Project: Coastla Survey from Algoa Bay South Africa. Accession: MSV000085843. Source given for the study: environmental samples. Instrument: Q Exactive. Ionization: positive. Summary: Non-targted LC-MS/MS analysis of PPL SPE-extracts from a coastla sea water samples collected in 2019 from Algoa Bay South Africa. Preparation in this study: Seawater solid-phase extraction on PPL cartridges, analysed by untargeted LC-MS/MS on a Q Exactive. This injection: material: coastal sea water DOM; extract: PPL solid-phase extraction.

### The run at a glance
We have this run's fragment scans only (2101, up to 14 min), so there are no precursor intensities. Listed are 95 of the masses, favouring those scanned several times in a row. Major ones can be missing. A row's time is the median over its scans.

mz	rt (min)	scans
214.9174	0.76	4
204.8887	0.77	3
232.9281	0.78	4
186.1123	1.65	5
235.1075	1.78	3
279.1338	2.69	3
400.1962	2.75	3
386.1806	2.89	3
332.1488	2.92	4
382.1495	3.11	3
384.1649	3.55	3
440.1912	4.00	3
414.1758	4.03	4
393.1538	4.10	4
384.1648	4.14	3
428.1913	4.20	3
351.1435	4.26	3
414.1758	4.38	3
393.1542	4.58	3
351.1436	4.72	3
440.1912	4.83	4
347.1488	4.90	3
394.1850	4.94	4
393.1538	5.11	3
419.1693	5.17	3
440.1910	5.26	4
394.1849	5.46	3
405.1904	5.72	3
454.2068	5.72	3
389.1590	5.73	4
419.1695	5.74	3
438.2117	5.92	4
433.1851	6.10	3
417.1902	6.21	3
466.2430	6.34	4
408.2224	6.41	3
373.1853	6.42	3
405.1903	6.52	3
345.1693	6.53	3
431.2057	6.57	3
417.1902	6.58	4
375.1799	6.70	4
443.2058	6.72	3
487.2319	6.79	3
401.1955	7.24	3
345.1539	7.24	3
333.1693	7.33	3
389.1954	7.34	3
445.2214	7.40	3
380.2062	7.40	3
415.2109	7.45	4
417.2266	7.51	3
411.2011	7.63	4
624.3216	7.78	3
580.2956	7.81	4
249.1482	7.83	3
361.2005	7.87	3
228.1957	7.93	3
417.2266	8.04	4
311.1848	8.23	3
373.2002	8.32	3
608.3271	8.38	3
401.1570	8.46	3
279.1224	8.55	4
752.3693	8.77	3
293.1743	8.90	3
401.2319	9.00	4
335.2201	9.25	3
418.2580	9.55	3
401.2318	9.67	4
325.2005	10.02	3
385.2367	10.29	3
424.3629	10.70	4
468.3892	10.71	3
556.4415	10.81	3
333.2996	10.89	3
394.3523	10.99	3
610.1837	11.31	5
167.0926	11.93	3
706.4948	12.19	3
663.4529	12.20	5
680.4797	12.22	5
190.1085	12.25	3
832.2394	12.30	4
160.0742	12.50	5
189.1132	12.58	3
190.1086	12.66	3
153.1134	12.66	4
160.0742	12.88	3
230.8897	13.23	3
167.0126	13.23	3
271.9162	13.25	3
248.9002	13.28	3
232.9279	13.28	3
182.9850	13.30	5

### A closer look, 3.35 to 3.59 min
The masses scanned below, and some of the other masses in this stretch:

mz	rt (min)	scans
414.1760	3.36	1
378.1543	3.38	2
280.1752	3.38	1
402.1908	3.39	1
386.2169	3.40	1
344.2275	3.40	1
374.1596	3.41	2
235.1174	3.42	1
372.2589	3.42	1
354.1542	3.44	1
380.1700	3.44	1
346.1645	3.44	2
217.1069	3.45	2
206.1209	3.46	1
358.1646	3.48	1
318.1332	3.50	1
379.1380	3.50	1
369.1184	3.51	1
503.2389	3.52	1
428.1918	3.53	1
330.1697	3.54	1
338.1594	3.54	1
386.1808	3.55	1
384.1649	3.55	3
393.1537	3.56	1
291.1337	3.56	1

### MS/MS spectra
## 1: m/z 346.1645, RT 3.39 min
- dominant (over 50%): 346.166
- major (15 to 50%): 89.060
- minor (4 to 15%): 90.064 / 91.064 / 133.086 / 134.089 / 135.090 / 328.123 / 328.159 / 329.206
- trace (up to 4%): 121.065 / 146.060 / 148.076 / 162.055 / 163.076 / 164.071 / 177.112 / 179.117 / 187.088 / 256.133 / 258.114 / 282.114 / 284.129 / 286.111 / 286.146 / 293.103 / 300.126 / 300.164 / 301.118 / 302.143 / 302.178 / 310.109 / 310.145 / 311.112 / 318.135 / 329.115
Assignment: Best ion formula, uncertain: C19H24NO5+. A better scan would help confirm this.

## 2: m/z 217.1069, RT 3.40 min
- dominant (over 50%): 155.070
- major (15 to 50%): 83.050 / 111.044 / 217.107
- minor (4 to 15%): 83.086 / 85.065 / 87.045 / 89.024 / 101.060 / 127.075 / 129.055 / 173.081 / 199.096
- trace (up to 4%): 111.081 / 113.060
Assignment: The ion is C10H17O5+.
Annotated peaks: 83.050 C5H7O+; 83.086 C6H11+; 85.065 C5H9O+; 87.045 C4H7O2+; 89.024 C3H5O3+; 101.060 C5H9O2+; 111.044 C6H7O2+; 127.075 C7H11O2+ (loss of C3H6O3); 129.055 C6H9O3+ (loss of C4H8O2); 155.070 C8H11O3+ (loss of C2H6O2); 173.081 C8H13O4+ (loss of C2H4O); 199.096 C10H15O4+ (loss of H2O); 217.107 C10H17O5+ precursor

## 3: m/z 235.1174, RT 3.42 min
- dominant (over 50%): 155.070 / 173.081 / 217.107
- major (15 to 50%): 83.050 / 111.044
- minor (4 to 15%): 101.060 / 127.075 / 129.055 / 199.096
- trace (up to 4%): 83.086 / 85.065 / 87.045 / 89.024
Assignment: Tentatively 6-[2-(2-hydroxyethoxy)ethoxy]-6-oxohexanoic acid, O=C(O)CCCCC(=O)OCCOCCO (C10H18O6, [M+H]+).
Ranked candidates for C10H18O6 [M+H]+: 0.53 6-[2-(2-hydroxyethoxy)ethoxy]-6-oxohexanoic acid, O=C(O)CCCCC(=O)OCCOCCO; 0.18 bis(2-hydroxyethyl) hexanedioate, O=C(CCCCC(=O)OCCO)OCCO; 0.29 other
Annotated peaks: 83.050 C5H7O+; 101.060 C5H9O2+; 111.044 C6H7O2+; 127.075 C7H11O2+; 129.055 C6H9O3+; 155.070 C8H11O3+; 173.081 C8H13O4+ (loss of C2H6O2); 199.096 C10H15O4+ (loss of 2 H2O); 217.107 C10H17O5+ (loss of H2O)

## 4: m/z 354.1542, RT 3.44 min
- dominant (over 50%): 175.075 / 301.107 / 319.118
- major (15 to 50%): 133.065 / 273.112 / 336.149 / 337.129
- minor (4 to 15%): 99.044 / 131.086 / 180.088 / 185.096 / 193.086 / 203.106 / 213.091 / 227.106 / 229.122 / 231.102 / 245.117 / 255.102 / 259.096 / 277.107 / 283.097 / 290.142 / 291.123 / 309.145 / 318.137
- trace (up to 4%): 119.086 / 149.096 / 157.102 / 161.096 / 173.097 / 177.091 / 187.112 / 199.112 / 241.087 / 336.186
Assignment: C17H24NO7+; most likely C17H20O7 as [M+NH4]+. No structure assigned.
Annotated peaks: 99.044 C5H7O2+; 131.086 C10H11+; 133.065 C9H9O+; 175.075 C11H11O2+; 185.096 C13H13O+; 193.086 C11H13O3+; 213.091 C14H13O2+; 227.106 C15H15O2+; 231.102 C14H15O3+; 255.102 C16H15O3+; 273.112 C16H17O4+; 277.107 C15H17O5+ (loss of C2H7NO2); 283.097 C17H15O4+; 291.123 C16H19O5+ (loss of CH5NO2); 301.107 C17H17O5+ (loss of 2 H2O + NH3); 319.118 C17H19O6+ (loss of H2O + NH3); 337.129 C17H21O7+ (loss of NH3)

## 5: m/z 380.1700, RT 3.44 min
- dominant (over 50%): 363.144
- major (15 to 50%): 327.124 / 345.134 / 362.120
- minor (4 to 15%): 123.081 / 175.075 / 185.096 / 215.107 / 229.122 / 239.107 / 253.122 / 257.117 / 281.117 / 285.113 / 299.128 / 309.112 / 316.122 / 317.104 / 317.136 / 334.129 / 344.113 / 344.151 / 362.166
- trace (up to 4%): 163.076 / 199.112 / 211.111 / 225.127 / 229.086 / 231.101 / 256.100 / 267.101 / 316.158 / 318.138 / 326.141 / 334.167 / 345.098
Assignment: The ion is C19H26NO7+.
Annotated peaks: 123.081 C8H11O+; 175.075 C11H11O2+; 185.096 C13H13O+; 215.107 C14H15O2+; 229.122 C15H17O2+; 239.107 C16H15O2+; 253.122 C17H17O2+; 257.117 C16H17O3+; 281.117 C18H17O3+; 285.113 C17H17O4+; 299.128 C18H19O4+; 309.112 C19H17O4+; 327.124 C19H19O5+ (loss of 2 H2O + NH3); 334.129 C17H20NO6+ (loss of C2H6O); 344.151 C19H22NO5+ (loss of 2 H2O); 345.134 C19H21O6+ (loss of H2O + NH3); 363.144 C19H23O7+ (loss of NH3)

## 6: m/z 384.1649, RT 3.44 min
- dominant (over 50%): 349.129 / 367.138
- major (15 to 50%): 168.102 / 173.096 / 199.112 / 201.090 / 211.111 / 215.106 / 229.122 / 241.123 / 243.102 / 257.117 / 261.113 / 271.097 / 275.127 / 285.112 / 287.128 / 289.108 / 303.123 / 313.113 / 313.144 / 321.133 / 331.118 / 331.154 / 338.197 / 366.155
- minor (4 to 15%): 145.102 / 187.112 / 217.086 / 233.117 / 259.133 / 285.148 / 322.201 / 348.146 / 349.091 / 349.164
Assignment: The ion is C18H26NO8+.
Annotated peaks: 145.102 C11H13+; 168.102 C9H14NO2+; 173.096 C12H13O+; 187.112 C13H15O+; 199.112 C14H15O+; 215.106 C14H15O2+; 217.086 C13H13O3+; 229.122 C15H17O2+; 233.117 C14H17O3+; 241.123 C16H17O2+; 243.102 C15H15O3+; 257.117 C16H17O3+; 259.133 C16H19O3+; 261.113 C15H17O4+; 271.097 C16H15O4+; 275.127 C16H19O4+; 285.112 C17H17O4+; 287.128 C17H19O4+; 289.108 C16H17O5+; 303.123 C17H19O5+; 331.118 C18H19O6+ (loss of 2 H2O + NH3); 349.129 C18H21O7+ (loss of H2O + NH3); 366.155 C18H24NO7+ (loss of H2O)

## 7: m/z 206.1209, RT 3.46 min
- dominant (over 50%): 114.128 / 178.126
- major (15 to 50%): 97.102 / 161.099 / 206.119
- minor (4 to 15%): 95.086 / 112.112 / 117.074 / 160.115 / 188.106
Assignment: C9H20NO2S+; most likely C9H19NO2S as [M+H]+. No structure assigned.
Annotated peaks: 95.086 C7H11+; 97.102 C7H13+; 112.112 C7H14N+ (loss of C2H6O2S); 114.128 C7H16N+ (loss of C2H4O2S); 117.074 C6H13S+ (loss of C3H7NO2); 160.115 C8H18NS+ (loss of CH2O2); 161.099 C8H17OS+ (loss of CH3NO); 178.126 C8H20NOS+ (loss of CO); 206.119 C9H20NO2S+ precursor

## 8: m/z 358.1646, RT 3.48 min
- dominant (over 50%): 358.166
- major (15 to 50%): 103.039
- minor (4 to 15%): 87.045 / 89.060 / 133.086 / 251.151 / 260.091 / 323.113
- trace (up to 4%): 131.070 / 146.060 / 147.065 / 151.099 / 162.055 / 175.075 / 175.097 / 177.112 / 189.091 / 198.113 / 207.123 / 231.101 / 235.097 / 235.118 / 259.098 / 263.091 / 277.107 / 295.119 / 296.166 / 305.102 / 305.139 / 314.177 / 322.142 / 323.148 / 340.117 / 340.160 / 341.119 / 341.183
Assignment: Formula candidates: C20H24NO5+ 0.76. Top candidate: [M+H]+ of C20H23NO5. Under C20H24NO5+: fragment formulas: 305.139 C17H21O5+, 296.166 C19H22NO2+, 277.107 C15H17O5+, 260.091 C14H14NO4+, 259.098 C15H15O4+, 235.097 C13H15O4+, 231.101 C14H15O3+, 198.113 C10H16NO3+, 189.091 C12H13O2+, 175.097 C8H15O4+, 175.075 C11H11O2+, 162.055 C9H8NO2+, 147.065 C6H11O4+, 146.060 C9H8NO+, 131.070 C6H11O3+, 103.039 C4H7O3+, 87.045 C4H7O2+.

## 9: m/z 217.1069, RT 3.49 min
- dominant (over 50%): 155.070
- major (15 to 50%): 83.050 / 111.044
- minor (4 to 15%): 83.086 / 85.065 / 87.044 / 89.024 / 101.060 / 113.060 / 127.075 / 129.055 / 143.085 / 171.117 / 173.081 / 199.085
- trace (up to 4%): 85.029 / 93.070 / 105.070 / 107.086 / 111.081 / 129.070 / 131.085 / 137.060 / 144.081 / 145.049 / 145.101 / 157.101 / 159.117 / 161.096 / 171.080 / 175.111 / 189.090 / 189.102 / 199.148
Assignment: Appears at about the same time as scan 3, and together they fit one molecule, C10H18O6, as [M+H]+ there and [M+H-H2O]+ here. That would make the ion C10H17O5+.
Annotated peaks: 83.050 C5H7O+; 83.086 C6H11+; 85.065 C5H9O+; 87.044 C4H7O2+; 89.024 C3H5O3+; 101.060 C5H9O2+; 111.044 C6H7O2+; 113.060 C6H9O2+; 127.075 C7H11O2+ (loss of C3H6O3); 129.055 C6H9O3+ (loss of C4H8O2); 155.070 C8H11O3+ (loss of C2H6O2); 173.081 C8H13O4+ (loss of C2H4O)

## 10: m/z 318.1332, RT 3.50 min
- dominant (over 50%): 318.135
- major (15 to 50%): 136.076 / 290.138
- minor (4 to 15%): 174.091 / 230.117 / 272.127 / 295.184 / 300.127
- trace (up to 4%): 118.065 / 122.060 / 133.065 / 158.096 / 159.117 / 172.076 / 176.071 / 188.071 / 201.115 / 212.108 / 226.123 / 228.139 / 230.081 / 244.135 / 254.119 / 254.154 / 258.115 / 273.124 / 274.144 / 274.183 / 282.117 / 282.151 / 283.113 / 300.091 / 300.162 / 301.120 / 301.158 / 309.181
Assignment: C17H20NO5+; most likely C17H19NO5 as [M+H]+. No structure assigned.
Annotated peaks: 136.076 C8H10NO+; 174.091 C11H12NO+; 254.119 C16H16NO2+ (loss of CH2O2 + H2O); 274.144 C16H20NO3+ (loss of CO2); 290.138 C16H20NO4+ (loss of CO); 318.135 C17H20NO5+ precursor

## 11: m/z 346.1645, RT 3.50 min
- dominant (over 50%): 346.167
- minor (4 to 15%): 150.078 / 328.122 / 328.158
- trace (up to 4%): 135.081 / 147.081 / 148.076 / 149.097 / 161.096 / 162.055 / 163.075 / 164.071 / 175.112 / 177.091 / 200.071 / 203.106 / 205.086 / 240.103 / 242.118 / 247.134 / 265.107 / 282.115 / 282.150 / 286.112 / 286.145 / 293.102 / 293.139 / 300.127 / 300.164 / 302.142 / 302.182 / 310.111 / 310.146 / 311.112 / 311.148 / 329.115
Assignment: Best ion formula, uncertain: C19H24NO5+. A better scan would help confirm this.

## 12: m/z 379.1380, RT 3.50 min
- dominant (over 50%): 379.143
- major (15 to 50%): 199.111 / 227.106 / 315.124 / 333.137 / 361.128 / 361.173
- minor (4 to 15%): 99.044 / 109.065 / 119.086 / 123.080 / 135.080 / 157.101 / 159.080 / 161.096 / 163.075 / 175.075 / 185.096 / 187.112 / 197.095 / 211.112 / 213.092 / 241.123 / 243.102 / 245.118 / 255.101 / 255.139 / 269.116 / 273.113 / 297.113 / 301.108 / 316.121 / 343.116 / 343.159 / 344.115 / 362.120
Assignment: Mass differences fit H2O to 361.128. Fragments with one fitting formula: 159.080 C11H11O+, 157.101 C12H13+, 123.080 C8H11O+, 119.086 C9H11+, 109.065 C7H9O+, 99.044 C5H7O2+.

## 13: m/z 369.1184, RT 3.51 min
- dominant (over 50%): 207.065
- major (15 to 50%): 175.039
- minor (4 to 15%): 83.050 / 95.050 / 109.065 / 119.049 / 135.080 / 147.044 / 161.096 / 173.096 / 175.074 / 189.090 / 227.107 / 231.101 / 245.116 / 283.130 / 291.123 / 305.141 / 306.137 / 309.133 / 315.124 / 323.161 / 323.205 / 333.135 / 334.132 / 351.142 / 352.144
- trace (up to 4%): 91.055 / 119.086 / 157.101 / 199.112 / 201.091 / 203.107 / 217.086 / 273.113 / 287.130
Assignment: C17H21O9+; most likely C17H20O9 as [M+H]+. No structure assigned.
Annotated peaks: 83.050 C5H7O+; 95.050 C6H7O+; 109.065 C7H9O+; 119.049 C8H7O+; 135.080 C9H11O+; 147.044 C9H7O2+; 161.096 C11H13O+; 173.096 C12H13O+; 175.039 C10H7O3+; 189.090 C12H13O2+; 207.065 C11H11O4+; 227.107 C15H15O2+; 291.123 C16H19O5+ (loss of CH2O4)

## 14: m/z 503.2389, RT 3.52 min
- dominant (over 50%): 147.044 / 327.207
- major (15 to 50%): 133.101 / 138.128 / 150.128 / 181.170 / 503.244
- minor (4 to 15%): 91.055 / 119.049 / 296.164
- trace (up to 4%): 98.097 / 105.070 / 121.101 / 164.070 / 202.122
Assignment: Formula candidates: C26H35N2O8+ 0.28. Fragments with one fitting formula: 150.128 C10H16N+, 138.128 C9H16N+, 133.101 C10H13+, 91.055 C7H7+.

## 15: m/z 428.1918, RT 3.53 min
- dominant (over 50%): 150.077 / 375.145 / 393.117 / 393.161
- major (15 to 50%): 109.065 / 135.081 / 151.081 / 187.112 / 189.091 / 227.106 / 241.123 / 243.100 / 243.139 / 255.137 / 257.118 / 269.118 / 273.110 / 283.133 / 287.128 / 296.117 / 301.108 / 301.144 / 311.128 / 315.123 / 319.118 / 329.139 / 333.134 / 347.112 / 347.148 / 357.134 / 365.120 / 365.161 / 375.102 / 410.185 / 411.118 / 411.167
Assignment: Best ion formula, uncertain: C20H30NO9+. Another ion of the same compound would help confirm this.
Annotated peaks: 109.065 C7H9O+; 135.081 C9H11O+; 187.112 C13H15O+; 189.091 C12H13O2+; 227.106 C15H15O2+; 243.139 C16H19O2+; 269.118 C17H17O3+; 283.133 C18H19O3+; 287.128 C17H19O4+; 301.108 C17H17O5+; 301.144 C18H21O4+; 311.128 C19H19O4+; 315.123 C18H19O5+; 319.118 C17H19O6+; 329.139 C19H21O5+; 333.134 C18H21O6+; 347.112 C18H19O7+; 357.134 C20H21O6+; 365.161 C19H25O7+ (loss of CH5NO2); 375.145 C20H23O7+ (loss of 2 H2O + NH3)

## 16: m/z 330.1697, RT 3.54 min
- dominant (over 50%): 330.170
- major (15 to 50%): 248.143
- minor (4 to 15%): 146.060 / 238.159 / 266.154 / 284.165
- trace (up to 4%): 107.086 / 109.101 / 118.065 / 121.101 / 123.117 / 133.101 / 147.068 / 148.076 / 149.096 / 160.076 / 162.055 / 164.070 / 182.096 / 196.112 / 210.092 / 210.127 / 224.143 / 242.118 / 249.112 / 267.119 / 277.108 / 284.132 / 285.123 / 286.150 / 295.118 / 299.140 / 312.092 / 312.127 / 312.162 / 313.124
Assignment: The ion is C19H24NO4+.
Annotated peaks: 109.101 C8H13+; 118.065 C8H8N+; 121.101 C9H13+; 123.117 C9H15+; 133.101 C10H13+; 146.060 C9H8NO+; 148.076 C9H10NO+; 149.096 C10H13O+; 160.076 C10H10NO+; 162.055 C9H8NO2+; 164.070 C9H10NO2+; 182.096 C13H12N+; 196.112 C14H14N+; 210.127 C15H16N+; 238.159 C17H20N+ (loss of C2H4O4); 248.143 C18H18N+; 266.154 C18H20NO+ (loss of CH2O2 + H2O); 284.165 C18H22NO2+ (loss of CH2O2); 330.170 C19H24NO4+ precursor

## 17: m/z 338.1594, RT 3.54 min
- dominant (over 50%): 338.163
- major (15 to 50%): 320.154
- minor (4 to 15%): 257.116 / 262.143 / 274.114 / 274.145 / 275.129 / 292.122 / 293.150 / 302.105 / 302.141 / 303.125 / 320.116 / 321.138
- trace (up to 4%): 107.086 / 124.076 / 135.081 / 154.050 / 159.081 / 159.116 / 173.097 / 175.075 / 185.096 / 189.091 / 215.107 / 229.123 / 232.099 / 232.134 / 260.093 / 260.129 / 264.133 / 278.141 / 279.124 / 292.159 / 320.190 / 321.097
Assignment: Mass differences fit CH2O2 + H2O to 274.145, C8H13NO5 to 135.081. Fragments with one fitting formula: 154.050 C7H8NO3+, 135.081 C9H11O+, 124.076 C7H10NO+, 107.086 C8H11+.

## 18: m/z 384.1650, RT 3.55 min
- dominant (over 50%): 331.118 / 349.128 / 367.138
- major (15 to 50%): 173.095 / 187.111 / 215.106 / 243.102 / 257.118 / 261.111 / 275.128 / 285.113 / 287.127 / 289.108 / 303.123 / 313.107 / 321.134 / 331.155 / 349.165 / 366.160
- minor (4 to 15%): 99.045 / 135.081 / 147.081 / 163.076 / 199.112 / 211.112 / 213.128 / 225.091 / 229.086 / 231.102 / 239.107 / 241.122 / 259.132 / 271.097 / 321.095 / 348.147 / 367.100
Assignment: C18H26NO8+; most likely C18H22O8 as [M+NH4]+. No structure assigned.
Annotated peaks: 99.045 C5H7O2+; 135.081 C9H11O+; 147.081 C10H11O+; 163.076 C10H11O2+; 173.095 C12H13O+; 199.112 C14H15O+; 211.112 C15H15O+; 213.128 C15H17O+; 215.106 C14H15O2+; 225.091 C15H13O2+; 231.102 C14H15O3+; 239.107 C16H15O2+; 241.122 C16H17O2+; 243.102 C15H15O3+; 257.118 C16H17O3+; 271.097 C16H15O4+; 275.128 C16H19O4+; 285.113 C17H17O4+; 289.108 C16H17O5+; 303.123 C17H19O5+; 313.107 C18H17O5+; 321.134 C17H21O6+ (loss of CH5NO2); 331.118 C18H19O6+ (loss of 2 H2O + NH3)

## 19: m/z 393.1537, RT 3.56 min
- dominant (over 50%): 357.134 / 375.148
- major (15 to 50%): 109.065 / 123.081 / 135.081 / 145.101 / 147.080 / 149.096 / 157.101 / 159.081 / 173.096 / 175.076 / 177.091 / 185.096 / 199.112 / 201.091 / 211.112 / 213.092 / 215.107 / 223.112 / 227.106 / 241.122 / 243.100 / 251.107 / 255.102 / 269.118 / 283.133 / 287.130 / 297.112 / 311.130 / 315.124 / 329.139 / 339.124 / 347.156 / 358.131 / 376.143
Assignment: Mass differences fit 2 H2O to 357.134, 3 H2O to 339.124, CH2O2 + H2O to 329.139, C6H12O6 to 213.092. Fragments with one fitting formula: 157.101 C12H13+, 149.096 C10H13O+, 147.080 C10H11O+, 145.101 C11H13+, 135.081 C9H11O+, 123.081 C8H11O+, 109.065 C7H9O+.

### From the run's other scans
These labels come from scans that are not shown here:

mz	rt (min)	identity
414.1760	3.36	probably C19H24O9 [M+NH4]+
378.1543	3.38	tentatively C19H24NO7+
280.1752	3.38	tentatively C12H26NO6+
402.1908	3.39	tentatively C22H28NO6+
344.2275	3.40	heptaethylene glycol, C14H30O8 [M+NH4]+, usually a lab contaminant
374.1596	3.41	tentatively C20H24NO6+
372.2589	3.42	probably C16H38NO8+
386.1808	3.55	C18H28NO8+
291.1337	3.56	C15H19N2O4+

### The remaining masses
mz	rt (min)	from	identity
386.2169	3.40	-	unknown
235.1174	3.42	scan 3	tentatively 6-[2-(2-hydroxyethoxy)ethoxy]-6-oxohexanoic acid, C10H18O6 [M+H]+, usually a lab contaminant
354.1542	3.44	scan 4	probably C17H20O7 [M+NH4]+
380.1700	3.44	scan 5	C19H26NO7+
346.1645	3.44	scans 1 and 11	tentatively C19H24NO5+
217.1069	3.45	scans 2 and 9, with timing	probably [M+H-H2O]+ of the molecule that gives 235.1174 (C10H18O6), usually a lab contaminant
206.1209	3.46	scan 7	probably C9H19NO2S [M+H]+
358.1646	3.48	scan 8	unknown
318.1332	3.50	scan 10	probably C17H19NO5 [M+H]+
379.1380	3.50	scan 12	unknown
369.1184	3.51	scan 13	probably C17H20O9 [M+H]+
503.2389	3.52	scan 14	unknown
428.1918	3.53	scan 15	tentatively C20H30NO9+
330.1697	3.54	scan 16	C19H24NO4+
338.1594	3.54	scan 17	unknown
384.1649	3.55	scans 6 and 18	probably C18H22O8 [M+NH4]+
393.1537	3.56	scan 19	unknown

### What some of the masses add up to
- At 3.42 min, 2 masses probably come from one molecule, tentatively 6-[2-(2-hydroxyethoxy)ethoxy]-6-oxohexanoic acid (C10H18O6), usually a lab contaminant: 235.1174 [M+H]+ and 217.1069 [M+H-H2O]+.